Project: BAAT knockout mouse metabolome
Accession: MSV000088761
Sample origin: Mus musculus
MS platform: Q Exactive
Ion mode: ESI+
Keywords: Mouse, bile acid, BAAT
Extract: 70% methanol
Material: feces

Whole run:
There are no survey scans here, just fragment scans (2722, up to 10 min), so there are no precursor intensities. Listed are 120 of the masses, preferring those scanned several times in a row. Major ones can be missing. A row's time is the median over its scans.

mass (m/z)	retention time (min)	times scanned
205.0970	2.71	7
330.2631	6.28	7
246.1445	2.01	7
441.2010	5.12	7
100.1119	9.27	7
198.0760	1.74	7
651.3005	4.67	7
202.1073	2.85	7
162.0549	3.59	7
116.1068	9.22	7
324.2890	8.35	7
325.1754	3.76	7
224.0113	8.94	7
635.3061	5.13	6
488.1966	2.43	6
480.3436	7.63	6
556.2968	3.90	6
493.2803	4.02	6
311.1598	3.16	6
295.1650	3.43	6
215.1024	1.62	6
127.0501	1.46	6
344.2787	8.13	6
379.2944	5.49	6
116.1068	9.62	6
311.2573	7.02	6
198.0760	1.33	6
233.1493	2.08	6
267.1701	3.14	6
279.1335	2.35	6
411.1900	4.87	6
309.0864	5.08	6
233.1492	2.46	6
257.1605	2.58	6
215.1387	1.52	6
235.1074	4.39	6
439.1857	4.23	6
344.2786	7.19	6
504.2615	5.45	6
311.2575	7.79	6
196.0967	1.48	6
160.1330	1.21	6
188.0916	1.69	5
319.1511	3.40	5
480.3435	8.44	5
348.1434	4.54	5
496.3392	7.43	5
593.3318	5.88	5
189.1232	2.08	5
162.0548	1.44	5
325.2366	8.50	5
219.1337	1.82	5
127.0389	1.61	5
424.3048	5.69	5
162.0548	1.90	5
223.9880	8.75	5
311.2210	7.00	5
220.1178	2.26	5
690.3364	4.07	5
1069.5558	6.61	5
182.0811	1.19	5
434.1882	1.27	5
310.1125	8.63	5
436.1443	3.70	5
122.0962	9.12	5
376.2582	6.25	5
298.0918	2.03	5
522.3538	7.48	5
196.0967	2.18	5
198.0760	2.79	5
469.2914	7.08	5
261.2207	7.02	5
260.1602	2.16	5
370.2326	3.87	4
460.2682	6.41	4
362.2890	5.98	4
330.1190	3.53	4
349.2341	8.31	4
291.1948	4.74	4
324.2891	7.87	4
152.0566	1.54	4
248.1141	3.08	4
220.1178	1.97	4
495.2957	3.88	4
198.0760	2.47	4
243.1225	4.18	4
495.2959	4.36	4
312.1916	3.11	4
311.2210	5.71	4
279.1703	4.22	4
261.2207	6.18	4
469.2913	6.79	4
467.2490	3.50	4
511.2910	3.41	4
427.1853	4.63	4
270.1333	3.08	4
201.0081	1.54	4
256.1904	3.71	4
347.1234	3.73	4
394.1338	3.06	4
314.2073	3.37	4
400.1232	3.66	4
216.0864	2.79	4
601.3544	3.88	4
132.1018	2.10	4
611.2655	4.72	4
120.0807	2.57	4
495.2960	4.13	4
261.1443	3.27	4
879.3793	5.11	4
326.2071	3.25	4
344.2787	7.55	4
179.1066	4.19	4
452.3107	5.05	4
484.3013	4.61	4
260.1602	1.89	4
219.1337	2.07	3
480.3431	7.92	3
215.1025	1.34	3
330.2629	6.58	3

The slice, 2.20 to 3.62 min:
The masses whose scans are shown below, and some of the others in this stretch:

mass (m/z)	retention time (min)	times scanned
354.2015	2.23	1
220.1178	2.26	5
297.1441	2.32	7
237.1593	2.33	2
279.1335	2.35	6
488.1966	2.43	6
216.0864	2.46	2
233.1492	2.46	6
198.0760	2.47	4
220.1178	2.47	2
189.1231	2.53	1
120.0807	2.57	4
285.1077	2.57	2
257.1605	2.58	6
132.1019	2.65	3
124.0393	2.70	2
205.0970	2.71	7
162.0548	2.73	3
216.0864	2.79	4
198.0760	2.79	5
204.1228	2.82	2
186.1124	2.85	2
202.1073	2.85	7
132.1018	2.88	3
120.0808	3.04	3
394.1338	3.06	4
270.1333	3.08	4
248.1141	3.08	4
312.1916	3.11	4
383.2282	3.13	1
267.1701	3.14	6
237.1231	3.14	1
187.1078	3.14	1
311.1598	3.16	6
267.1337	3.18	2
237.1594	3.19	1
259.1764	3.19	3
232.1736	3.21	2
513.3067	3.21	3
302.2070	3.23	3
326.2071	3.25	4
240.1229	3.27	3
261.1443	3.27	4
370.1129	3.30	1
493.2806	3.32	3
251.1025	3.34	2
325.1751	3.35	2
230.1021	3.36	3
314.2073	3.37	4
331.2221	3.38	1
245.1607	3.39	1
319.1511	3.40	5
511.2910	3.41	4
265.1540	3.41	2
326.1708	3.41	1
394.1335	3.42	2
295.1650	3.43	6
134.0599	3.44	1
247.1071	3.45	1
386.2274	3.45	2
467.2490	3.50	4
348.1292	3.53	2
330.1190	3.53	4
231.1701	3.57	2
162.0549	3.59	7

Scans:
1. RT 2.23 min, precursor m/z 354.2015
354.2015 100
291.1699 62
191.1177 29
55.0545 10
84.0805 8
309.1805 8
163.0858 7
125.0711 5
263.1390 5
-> Peaks explained: 291.1699 C16H23N2O3+, 191.1177 C11H15N2O+, 55.0545 C4H7+. Best ion formula, uncertain: C17H28N3O5+. Confidence 0.53.

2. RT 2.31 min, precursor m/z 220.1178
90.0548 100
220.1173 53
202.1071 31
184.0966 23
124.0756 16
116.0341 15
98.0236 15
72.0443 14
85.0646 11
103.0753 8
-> Fragment formulas: 202.1071 C9H16NO4+, 184.0966 C9H14NO3+, 90.0548 C3H8NO2+. [M+H]+, C9H17NO5, CC(C)(CO)C(O)C(=O)NCCC(=O)O, pantothenic acid [level 2] Stereochemistry is not determined.

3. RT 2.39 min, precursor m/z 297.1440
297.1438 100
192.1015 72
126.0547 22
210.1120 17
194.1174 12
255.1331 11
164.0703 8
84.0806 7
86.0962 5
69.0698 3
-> Assigned ions: 255.1331 C12H19N2O4+, 210.1120 C11H16NO3+, 194.1174 C11H16NO2+, 192.1015 C11H14NO2+, 164.0703 C9H10NO2+, 126.0547 C6H8NO2+. Likely formula C14H20N2O5 ([M+H]+, ion C14H21N2O5+). Confidence 0.98. Class: Carboxylic acids and derivatives.
Structure candidates for C14H20N2O5 [M+H]+, most likely first: CC(=O)NC(CCCCn1cc(O)c(=O)cc1C)C(=O)O (in silico) 0.07 | CC(=O)NC(CCCCn1ccc(=O)c(O)c1C)C(=O)O (in silico) 0.05 | CC(=O)NC(CCCCNCC(=O)c1ccco1)C(=O)O (in silico) 0.04 | other 0.84

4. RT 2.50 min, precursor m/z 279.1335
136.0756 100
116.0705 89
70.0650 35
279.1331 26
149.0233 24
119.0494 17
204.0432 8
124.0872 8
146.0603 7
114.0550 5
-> Peaks explained: 149.0233 C8H5O3+, 136.0756 C8H10NO+, 119.0494 C8H7O+, 116.0705 C5H10NO2+, 114.0550 C5H8NO2+, 70.0650 C4H8N+. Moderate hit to tyrosyl-proline, NC(Cc1ccc(O)cc1)C(=O)N1CCCC1C(=O)O; C14H18N2O4 as [M+H]+. The formula is firmer than the structure.

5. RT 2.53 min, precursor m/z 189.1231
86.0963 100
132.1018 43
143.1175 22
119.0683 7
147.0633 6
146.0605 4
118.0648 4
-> Assigned ions: 143.1175 C7H15N2O+, 132.1018 C6H14NO2+, 118.0648 C8H8N+, 86.0963 C5H12N+. Likely formula C8H16N2O3 ([M+H]+, ion C8H17N2O3+). Confidence 0.95.
Structure candidates for C8H16N2O3 [M+H]+, most likely first: Gly-Ile, CCC(C)C(NC(=O)CN)C(=O)O 0.15 | Gly-Leu, CC(C)CC(NC(=O)CN)C(=O)O 0.12 | other 0.73

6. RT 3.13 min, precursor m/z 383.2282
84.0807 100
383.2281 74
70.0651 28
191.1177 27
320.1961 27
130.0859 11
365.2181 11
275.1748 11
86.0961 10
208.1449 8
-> Assigned product ions: 84.0807 C5H10N+, 70.0651 C4H8N+. Likely formula C18H30N4O5 ([M+H]+, ion C18H31N4O5+). Confidence 0.84.

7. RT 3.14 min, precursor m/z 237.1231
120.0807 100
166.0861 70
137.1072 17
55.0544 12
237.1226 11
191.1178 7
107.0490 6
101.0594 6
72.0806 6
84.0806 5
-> Peaks explained: 166.0861 C9H12NO2+, 120.0807 C8H10N+, 55.0544 C4H7+. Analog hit: Glycyl-L-phenylalanine | NCC(=O)NC(Cc1ccccc1)C(=O)O | [M+H]+ | delta +14.0157 | +CH2. Likely C12H16N2O3, observed as [M+H]+. Treat the relationship as a lead only.

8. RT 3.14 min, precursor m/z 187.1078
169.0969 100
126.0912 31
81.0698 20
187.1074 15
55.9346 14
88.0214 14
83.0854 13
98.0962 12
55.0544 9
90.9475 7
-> Fragment formulas: 169.0969 C8H13N2O2+, 126.0912 C7H12NO+, 83.0854 C6H11+, 81.0698 C6H9+. Likely formula C8H14N2O3 ([M+H]+, ion C8H15N2O3+). Confidence 0.91.
Structure candidates for C8H14N2O3 [M+H]+, most likely first: 4-(5-methyl-2-oxoimidazolidin-4-yl)butanoic acid, CC1NC(=O)NC1CCCC(=O)O 0.35 | 5-(2-oxoimidazolidin-4-yl)pentanoic acid, O=C(O)CCCCC1CNC(=O)N1 0.04 | other 0.61

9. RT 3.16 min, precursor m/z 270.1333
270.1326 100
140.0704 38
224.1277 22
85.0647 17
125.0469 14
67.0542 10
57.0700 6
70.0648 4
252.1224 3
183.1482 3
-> Assigned ions: 224.1277 C12H18NO3+, 140.0704 C7H10NO2+. Likely formula C13H19NO5 ([M+H]+, ion C13H20NO5+). Confidence 0.92.

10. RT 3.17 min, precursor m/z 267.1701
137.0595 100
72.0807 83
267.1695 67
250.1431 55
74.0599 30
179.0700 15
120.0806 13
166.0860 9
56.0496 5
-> Assigned product ions: 250.1431 C14H20NO3+, 179.0700 C10H11O3+, 137.0595 C8H9O2+, 120.0806 C8H10N+, 74.0599 C3H8NO+, 72.0807 C4H10N+. Composition C14H23N2O3+; not identified further. Confidence 1.00.

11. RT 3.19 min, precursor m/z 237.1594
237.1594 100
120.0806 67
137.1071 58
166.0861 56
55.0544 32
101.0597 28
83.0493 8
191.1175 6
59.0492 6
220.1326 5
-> Assigned product ions: 166.0861 C9H12NO2+, 137.1071 C8H13N2+, 120.0806 C8H10N+. Best ion formula, uncertain: C13H21N2O2+. Confidence 0.78.

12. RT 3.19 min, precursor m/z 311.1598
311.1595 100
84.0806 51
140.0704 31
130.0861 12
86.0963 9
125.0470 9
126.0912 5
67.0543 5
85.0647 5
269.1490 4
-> Assigned ions: 140.0704 C7H10NO2+, 130.0861 C6H12NO2+, 126.0912 C7H12NO+, 86.0963 C5H12N+, 84.0806 C5H10N+, 67.0543 C5H7+. Likely formula C15H22N2O5 ([M+H]+, ion C15H23N2O5+). Confidence 0.98.
Structure candidates for C15H22N2O5 [M+H]+, most likely first: COc1cn(CCCCC(NC(C)=O)C(=O)O)c(C)cc1=O (in silico) 0.07 | CCc1c(O)c(=O)ccn1CCCCC(NC(C)=O)C(=O)O (in silico) 0.03 | other 0.90

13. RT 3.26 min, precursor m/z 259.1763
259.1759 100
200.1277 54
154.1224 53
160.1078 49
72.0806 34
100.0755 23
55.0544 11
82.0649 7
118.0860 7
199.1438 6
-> Peaks explained: 200.1277 C10H18NO3+, 160.1078 C6H14N3O2+, 154.1224 C9H16NO+, 100.0755 C5H10NO+, 72.0806 C4H10N+, 55.0544 C4H7+. Likely formula C11H22N4O3 ([M+H]+, ion C11H23N4O3+). Confidence 0.98.
Structure candidates for C11H22N4O3 [M+H]+, most likely first: CC(C)C(NC(=O)CCCCNC(=N)N)C(=O)O (in silico) 0.18 | 5-[5-(diaminomethylideneamino)pentanoylamino]pentanoic acid, NC(N)=NCCCCC(=O)NCCCCC(=O)O 0.04 | other 0.78

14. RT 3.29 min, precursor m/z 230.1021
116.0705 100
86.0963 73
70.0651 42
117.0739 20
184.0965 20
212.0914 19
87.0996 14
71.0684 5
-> Assigned product ions: 116.0705 C5H10NO2+, 86.0963 C5H12N+. Likely formula C10H15NO5 ([M+H]+, ion C10H16NO5+). Confidence 0.99. Class: Carboxylic acids and derivatives.
Structure candidates for C10H15NO5 [M+H]+, most likely first: 1-(4-carboxybutanoyl)pyrrolidine-2-carboxylic acid, O=C(O)CCCC(=O)N1CCCC1C(=O)O 0.16 | CC(CC(=O)O)C(=O)N1CCCC1C(=O)O 0.16 | 1-[(3R)-3-carboxybutanoyl]pyrrolidine-2-carboxylic acid, CC(CC(=O)N1CCCC1C(=O)O)C(=O)O 0.16 | other 0.52

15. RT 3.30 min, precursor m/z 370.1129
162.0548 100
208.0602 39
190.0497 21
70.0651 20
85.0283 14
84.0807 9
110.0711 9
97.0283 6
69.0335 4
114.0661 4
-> Assigned ions: 208.0602 C10H10NO4+, 190.0497 C10H8NO3+, 162.0548 C9H8NO2+, 70.0651 C4H8N+. Composition C16H20NO9+; not identified further. Confidence 1.00.

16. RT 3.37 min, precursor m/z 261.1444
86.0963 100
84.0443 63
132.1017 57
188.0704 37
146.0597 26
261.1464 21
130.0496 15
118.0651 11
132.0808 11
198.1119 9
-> Fragment formulas: 86.0963 C5H12N+, 84.0443 C4H6NO+. Level 3: C11H20N2O5 | [M+H]+ | gamma-Glutamylleucine or isomer | CC(C)CC(N=C(O)CCC(N)C(=O)O)C(=O)O

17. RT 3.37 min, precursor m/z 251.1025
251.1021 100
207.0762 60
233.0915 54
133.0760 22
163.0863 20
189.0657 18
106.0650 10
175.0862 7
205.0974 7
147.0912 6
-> Composition C12H15N2O4+; not identified further. Confidence 1.00.

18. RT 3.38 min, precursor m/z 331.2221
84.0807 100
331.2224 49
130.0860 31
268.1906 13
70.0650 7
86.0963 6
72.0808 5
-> Assigned ions: 268.1906 C15H26NO3+, 130.0860 C6H12NO2+, 86.0963 C5H12N+, 84.0807 C5H10N+, 72.0808 C4H10N+, 70.0650 C4H8N+. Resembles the [M+H]+ spectrum of Lys-C8:0 (CCCCCCCC(=O)NC(CCCCN)C(=O)O, m/z 273.2173); the precursor differs by +C2H2O2. So [M+H]+ of C16H30N2O5. The link is tentative.

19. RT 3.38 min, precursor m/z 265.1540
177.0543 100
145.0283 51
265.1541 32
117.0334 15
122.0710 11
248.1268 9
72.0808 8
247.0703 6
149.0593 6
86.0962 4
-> Marker ions: 177.0543 feruloyl acylium. [M+H]+ of Feruloylputrescine (C14H20N2O3); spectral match. COc1cc(C=CC(=O)NCCCCN)ccc1O

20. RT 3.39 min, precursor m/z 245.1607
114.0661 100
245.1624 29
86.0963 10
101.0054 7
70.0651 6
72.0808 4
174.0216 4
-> Assigned product ions: 114.0661 C4H8N3O+, 86.0963 C5H12N+. Likely formula C10H20N4O3 ([M+H]+, ion C10H21N4O3+). Confidence 0.96. Class: Carboxylic acids and derivatives.
Structure candidates for C10H20N4O3 [M+H]+, most likely first: CCC(C)C(NC(=O)CN(C)C(=N)N)C(=O)O 0.11 | CC(C)CC(NC(=O)CN(C)C(=N)N)C(=O)O 0.10 | other 0.79

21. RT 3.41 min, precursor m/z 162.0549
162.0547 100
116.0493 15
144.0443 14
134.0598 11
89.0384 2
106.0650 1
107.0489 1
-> Fragment formulas: 144.0443 C9H6NO+, 134.0598 C8H8NO+, 116.0493 C8H6N+. Composition C9H8NO2+; not identified further. Confidence 1.00.

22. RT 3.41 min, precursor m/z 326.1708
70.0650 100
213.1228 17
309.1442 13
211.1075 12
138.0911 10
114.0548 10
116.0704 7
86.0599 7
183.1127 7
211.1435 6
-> Fragment formulas: 213.1228 C10H17N2O3+, 183.1127 C9H15N2O2+, 116.0704 C5H10NO2+, 86.0599 C4H8NO+, 70.0650 C4H8N+. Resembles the [M+H]+ spectrum of Val-pro-pro (CC(C)C(N)C(=O)N1CCCC1C(=O)N1CCCC1C(=O)O, m/z 312.1918); the precursor differs by +O -H2. Formula C15H23N3O5, [M+H]+. Likely change: CH2 oxidized to a carbonyl. The formula is firmer than the structure.

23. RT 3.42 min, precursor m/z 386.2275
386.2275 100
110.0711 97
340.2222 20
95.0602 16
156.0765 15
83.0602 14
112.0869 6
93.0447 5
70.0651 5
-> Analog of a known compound (CCCCCC(C)NC(Cc1cnc[nH]1)C(=O)O); mass difference +132.0423, +C5H8O4. Likely C18H31N3O6, observed as [M+H]+. The link is tentative.

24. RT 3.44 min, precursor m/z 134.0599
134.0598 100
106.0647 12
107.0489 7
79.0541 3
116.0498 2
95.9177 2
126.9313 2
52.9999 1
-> Composition C8H8NO+; not identified further. Confidence 1.00.

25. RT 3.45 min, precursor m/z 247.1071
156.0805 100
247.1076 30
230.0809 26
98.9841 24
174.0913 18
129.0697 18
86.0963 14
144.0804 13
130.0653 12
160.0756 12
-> Peaks explained: 230.0809 C13H12NO3+, 174.0913 C11H12NO+, 156.0805 C11H10N+, 144.0804 C10H10N+, 130.0653 C9H8N+, 129.0697 C10H9+. Likely formula C13H14N2O3 ([M+H]+, ion C13H15N2O3+). Confidence 0.96.
Structure candidates for C13H14N2O3 [M+H]+, most likely first: O=C(O)C1Cc2c([nH]c3ccccc23)C(CO)N1 0.30 | N-Acetyltryptophan, CC(=O)NC(Cc1c[nH]c2ccccc12)C(=O)O 0.04 | other 0.66

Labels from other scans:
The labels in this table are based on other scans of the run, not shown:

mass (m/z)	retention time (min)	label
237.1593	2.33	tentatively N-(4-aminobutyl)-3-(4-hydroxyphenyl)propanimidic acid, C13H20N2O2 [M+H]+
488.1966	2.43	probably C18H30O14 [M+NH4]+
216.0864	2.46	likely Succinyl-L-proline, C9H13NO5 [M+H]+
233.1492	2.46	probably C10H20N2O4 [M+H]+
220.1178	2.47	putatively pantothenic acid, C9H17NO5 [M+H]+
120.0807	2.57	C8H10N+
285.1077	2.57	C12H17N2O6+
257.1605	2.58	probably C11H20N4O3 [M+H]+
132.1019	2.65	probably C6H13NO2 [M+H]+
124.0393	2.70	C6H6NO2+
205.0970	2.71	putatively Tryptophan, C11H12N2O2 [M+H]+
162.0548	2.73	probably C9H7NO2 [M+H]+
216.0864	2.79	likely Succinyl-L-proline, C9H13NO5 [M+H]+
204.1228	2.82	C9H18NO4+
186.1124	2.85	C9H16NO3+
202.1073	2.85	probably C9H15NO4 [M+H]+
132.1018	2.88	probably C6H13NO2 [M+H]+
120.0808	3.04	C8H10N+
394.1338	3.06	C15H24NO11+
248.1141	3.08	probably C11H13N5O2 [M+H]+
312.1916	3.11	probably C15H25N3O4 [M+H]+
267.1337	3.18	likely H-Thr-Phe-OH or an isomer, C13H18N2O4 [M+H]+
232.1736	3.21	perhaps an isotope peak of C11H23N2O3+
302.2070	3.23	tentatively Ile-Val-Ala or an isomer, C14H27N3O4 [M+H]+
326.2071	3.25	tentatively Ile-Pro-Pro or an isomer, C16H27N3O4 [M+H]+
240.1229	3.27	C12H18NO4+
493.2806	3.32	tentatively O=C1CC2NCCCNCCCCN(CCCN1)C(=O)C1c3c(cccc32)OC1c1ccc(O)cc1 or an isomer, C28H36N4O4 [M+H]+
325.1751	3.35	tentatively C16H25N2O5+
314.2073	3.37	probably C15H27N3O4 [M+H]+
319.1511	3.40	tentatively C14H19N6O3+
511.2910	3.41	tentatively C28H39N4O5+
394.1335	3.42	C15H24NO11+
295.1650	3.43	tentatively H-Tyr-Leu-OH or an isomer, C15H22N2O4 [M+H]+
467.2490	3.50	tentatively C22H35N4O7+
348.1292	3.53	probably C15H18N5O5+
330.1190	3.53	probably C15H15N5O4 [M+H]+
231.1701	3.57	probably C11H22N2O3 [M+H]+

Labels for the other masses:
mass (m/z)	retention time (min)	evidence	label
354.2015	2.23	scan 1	tentatively C17H28N3O5+
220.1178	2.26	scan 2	putatively pantothenic acid, C9H17NO5 [M+H]+
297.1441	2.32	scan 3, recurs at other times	probably C14H20N2O5 [M+H]+ (perhaps background, or a peak's tail)
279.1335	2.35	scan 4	tentatively tyrosyl-proline or an isomer, C14H18N2O4 [M+H]+
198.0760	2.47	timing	probably [M+H-H2O]+ of the molecule that gives 216.0864 (likely Succinyl-L-proline)
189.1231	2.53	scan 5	probably C8H16N2O3 [M+H]+
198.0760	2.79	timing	probably [M+H-H2O]+ of the molecule that gives 216.0864 (likely Succinyl-L-proline)
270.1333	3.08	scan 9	probably C13H19NO5 [M+H]+
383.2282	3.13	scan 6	probably C18H30N4O5 [M+H]+
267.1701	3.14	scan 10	C14H23N2O3+
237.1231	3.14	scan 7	probably C12H16N2O3 [M+H]+
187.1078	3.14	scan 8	probably C8H14N2O3 [M+H]+
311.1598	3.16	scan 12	probably C15H22N2O5 [M+H]+
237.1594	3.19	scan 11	tentatively C13H21N2O2+
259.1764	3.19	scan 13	probably C11H22N4O3 [M+H]+
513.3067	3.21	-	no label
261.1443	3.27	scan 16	tentatively gamma-Glutamylleucine or an isomer, C11H20N2O5 [M+H]+
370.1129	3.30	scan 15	C16H20NO9+
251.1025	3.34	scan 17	C12H15N2O4+
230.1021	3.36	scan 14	probably C10H15NO5 [M+H]+
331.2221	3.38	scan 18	probably C16H30N2O5 [M+H]+
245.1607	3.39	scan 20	probably C10H20N4O3 [M+H]+
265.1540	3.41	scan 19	putatively Feruloylputrescine, C14H20N2O3 [M+H]+
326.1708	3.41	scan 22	probably C15H23N3O5 [M+H]+
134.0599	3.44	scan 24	C8H8NO+
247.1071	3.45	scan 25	probably C13H14N2O3 [M+H]+
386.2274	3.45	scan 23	probably C18H31N3O6 [M+H]+
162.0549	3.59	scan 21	C9H8NO2+

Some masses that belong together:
- At 2.46 min, 2 masses probably come from one molecule, likely Succinyl-L-proline (C9H13NO5): 216.0864 [M+H]+ and 198.0760 [M+H-H2O]+.
- At 2.79 min, 2 masses probably come from one molecule, likely Succinyl-L-proline (C9H13NO5): 216.0864 [M+H]+ and 198.0760 [M+H-H2O]+.